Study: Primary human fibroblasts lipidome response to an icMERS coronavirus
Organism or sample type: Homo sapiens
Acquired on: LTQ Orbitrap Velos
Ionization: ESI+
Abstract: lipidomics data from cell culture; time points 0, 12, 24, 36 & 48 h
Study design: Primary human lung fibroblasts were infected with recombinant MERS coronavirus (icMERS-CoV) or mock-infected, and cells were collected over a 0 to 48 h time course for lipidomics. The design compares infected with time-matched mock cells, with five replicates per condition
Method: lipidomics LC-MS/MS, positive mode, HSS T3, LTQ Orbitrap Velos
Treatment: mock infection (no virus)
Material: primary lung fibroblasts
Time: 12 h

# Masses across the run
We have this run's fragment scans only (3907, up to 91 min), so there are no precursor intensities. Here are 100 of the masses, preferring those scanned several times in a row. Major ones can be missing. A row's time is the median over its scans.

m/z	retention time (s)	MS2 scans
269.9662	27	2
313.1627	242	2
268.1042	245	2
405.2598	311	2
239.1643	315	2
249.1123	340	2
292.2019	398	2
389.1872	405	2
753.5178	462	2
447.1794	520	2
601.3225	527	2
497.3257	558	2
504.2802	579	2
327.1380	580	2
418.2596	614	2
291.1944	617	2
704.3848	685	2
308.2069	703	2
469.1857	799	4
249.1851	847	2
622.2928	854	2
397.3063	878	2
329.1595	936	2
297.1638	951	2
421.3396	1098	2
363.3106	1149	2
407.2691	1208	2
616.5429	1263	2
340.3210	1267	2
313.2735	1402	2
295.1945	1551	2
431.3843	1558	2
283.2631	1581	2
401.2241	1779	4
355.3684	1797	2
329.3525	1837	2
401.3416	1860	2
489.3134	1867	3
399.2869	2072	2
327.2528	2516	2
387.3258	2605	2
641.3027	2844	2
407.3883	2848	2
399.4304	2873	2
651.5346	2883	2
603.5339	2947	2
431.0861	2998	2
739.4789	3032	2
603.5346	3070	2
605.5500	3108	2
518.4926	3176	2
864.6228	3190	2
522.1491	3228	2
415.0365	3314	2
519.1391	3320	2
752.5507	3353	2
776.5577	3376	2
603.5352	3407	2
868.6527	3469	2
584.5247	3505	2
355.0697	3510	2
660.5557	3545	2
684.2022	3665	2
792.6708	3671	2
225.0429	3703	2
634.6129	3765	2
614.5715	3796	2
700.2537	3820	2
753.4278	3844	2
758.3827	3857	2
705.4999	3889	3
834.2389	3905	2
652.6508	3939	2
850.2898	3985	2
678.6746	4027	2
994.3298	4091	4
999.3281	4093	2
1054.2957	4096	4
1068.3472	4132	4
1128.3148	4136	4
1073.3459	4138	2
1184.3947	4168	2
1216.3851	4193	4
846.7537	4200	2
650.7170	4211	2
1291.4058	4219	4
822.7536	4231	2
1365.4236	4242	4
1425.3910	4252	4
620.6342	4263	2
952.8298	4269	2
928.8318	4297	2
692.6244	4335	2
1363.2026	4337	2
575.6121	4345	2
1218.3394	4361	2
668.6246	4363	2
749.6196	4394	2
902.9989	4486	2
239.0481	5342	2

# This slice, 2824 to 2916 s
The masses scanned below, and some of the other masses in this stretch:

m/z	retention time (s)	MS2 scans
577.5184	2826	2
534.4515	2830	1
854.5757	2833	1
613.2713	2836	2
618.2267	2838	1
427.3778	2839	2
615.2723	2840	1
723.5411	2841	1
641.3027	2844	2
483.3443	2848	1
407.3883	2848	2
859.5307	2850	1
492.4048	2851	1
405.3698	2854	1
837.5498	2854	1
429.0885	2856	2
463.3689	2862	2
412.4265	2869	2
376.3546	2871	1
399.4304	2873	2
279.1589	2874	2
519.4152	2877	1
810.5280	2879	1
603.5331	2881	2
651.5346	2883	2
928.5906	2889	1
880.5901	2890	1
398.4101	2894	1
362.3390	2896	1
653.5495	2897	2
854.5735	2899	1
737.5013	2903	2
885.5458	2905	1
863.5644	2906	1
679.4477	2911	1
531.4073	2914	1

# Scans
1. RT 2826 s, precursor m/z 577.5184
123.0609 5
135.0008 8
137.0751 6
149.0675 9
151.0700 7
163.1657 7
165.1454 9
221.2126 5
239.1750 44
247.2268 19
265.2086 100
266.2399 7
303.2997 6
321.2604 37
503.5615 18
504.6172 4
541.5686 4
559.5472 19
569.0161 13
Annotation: Composition C37H69O4+; not identified further. A better scan would help confirm this. Much of the strong signal is not assigned to this ion.

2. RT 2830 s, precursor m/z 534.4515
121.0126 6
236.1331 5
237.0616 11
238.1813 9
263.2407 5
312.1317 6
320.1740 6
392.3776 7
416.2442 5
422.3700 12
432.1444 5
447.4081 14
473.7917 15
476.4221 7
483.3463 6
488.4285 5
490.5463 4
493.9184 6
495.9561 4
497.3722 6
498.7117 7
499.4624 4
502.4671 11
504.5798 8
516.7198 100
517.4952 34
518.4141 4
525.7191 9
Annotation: Composition C33H60NO4+; not identified further. A better scan would help confirm this. Much of the strong signal is not assigned to this ion.

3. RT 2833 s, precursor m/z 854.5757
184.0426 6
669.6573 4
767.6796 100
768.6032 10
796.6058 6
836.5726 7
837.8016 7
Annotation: Ion formula probably C43H85NO13P+. Another ion of the same compound would help confirm this. Much of the strong signal is not assigned to this ion.

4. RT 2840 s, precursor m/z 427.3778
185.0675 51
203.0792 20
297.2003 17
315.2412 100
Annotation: Composition C26H51O4+; not identified further. A better scan would help confirm this. Much of the strong signal is not assigned to this ion.

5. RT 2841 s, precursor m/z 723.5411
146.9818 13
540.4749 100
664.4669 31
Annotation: [M+Na]+ of SM 34:2;O2, C39H77N2O6P.
Peak assignments: 146.9818 C2H5NaO4P+; 664.4669 C36H68NNaO6P+

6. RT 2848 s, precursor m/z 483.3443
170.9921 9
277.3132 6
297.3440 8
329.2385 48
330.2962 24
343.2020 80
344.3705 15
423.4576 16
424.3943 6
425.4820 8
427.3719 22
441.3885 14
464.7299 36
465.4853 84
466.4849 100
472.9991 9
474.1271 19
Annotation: Composition C29H48NaO4+; not identified further. A better scan would help confirm this.

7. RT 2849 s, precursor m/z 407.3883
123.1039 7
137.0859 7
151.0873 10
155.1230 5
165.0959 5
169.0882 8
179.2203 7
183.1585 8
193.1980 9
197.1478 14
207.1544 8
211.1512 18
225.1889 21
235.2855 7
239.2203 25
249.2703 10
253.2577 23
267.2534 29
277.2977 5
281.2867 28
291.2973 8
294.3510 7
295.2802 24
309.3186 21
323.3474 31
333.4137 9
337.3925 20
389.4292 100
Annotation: Composition C27H51O2+; not identified further. A better scan would help confirm this. Much of the strong signal is not assigned to this ion.

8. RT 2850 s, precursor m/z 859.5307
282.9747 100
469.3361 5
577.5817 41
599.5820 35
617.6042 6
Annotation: Ion formula probably C43H81NaO13P+. A better scan would help confirm this.

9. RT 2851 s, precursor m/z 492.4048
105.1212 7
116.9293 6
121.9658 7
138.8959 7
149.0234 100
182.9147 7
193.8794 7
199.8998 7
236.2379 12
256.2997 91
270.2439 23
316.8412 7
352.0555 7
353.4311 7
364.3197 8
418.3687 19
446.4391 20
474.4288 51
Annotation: Ion formula probably C30H54NO4+. A better scan would help confirm this.
Peak assignments: 149.0234 C8H5O3+; 236.2379 C16H30N+; 256.2997 C17H38N+; 270.2439 C16H32NO2+; 364.3197 C23H42NO2+; 418.3687 C27H48NO2+

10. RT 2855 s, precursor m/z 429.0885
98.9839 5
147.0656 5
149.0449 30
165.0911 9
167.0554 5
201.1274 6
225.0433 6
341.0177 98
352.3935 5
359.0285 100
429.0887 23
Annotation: Reads as siloxane background ion.

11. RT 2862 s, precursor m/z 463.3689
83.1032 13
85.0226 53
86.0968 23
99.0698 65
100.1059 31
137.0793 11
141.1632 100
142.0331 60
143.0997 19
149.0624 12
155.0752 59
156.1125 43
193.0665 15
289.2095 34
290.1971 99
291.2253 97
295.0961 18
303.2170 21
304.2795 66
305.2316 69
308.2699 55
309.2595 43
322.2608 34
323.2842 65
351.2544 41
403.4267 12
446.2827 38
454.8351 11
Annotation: Low-mass fragments fit 156.1125 C7H14N3O+, 141.1632 C10H21+, 86.0968 C5H12N+. Possible markers: 86.0968 (leucine or isoleucine immonium).

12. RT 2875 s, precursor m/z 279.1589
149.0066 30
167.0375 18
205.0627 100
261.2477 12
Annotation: Composition C16H23O4+; not identified further. A better scan would help confirm this. Much of the strong signal is not assigned to this ion.

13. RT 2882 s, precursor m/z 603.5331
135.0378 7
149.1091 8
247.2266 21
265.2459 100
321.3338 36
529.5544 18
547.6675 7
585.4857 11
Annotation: Composition C39H71O4+; not identified further. A better scan would help confirm this. Much of the strong signal is not assigned to this ion.

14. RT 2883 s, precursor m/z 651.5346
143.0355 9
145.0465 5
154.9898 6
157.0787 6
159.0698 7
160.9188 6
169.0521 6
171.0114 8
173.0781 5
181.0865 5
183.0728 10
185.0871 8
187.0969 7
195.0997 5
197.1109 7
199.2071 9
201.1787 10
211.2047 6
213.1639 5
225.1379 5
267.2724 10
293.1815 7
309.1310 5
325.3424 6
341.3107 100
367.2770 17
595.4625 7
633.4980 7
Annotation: Composition C43H71O4+; not identified further. A better scan would help confirm this. Much of the strong signal is not assigned to this ion.

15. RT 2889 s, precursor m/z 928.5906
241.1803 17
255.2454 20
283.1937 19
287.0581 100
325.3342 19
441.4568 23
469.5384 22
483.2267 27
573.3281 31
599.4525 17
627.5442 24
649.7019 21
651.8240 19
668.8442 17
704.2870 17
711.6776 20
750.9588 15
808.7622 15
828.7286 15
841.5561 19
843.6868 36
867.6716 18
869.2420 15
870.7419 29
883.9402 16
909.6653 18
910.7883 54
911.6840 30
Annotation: Ion formula probably C49H87NO13P+.

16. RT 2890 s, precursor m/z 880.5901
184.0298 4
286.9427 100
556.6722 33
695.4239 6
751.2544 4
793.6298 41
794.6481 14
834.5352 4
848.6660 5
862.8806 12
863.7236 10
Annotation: Ion formula probably C45H87NO13P+.

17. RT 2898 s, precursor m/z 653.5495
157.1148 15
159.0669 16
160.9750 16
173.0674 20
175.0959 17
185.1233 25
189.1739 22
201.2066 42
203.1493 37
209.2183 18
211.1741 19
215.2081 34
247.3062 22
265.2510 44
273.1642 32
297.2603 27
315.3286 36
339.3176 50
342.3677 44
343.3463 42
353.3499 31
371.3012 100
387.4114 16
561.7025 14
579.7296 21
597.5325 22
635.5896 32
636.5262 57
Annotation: Composition C43H73O4+; not identified further. A better scan would help confirm this. Much of the strong signal is not assigned to this ion.

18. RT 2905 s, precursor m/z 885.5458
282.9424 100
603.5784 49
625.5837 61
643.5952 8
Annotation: Ion formula probably C45H83NaO13P+. A better scan would help confirm this.

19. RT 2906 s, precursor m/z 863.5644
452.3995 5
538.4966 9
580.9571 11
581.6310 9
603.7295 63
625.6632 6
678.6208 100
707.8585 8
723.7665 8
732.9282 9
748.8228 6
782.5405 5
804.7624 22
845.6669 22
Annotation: Ion formula probably C45H84O13P+. Another ion of the same compound would help confirm this.

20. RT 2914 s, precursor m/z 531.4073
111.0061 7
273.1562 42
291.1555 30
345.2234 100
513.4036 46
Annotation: Ion formula probably C30H59O5S+. A better scan would help confirm this. Much of the strong signal is not assigned to this ion.

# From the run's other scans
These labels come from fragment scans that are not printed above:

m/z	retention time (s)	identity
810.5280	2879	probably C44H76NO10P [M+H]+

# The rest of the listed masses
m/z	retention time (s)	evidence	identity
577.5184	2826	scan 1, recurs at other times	probably C37H69O4+ (the spectrum may be mixed) (perhaps background, or a peak's tail)
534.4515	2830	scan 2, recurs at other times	probably C33H60NO4+ (the spectrum may be mixed) (perhaps background, or a peak's tail)
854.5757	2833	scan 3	tentatively C43H85NO13P+ (the spectrum may be mixed)
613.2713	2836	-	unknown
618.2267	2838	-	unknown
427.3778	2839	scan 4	probably C26H51O4+ (the spectrum may be mixed)
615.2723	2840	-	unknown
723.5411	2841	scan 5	SM 34:2;O2, C39H77N2O6P [M+Na]+
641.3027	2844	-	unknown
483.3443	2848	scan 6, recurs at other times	probably C29H48NaO4+ (perhaps background, or a peak's tail)
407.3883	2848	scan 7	probably C27H51O2+ (the spectrum may be mixed)
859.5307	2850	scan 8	tentatively C43H81NaO13P+
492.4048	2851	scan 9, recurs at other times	tentatively C30H54NO4+ (perhaps background, or a peak's tail)
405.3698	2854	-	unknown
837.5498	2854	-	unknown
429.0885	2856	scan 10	probably a siloxane background ion
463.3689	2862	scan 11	unknown
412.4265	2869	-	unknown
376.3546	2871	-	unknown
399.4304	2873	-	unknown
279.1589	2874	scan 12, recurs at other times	probably C16H23O4+ (the spectrum may be mixed) (perhaps background, or a peak's tail)
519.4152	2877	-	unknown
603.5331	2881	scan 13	probably C39H71O4+ (the spectrum may be mixed)
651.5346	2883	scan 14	probably C43H71O4+ (the spectrum may be mixed)
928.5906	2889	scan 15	tentatively C49H87NO13P+
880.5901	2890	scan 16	tentatively C45H87NO13P+
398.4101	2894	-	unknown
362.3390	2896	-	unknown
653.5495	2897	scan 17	probably C43H73O4+ (the spectrum may be mixed)
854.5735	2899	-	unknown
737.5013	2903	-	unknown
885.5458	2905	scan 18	tentatively C45H83NaO13P+
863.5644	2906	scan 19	tentatively C45H84O13P+
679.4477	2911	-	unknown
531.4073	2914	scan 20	tentatively C30H59O5S+ (the spectrum may be mixed)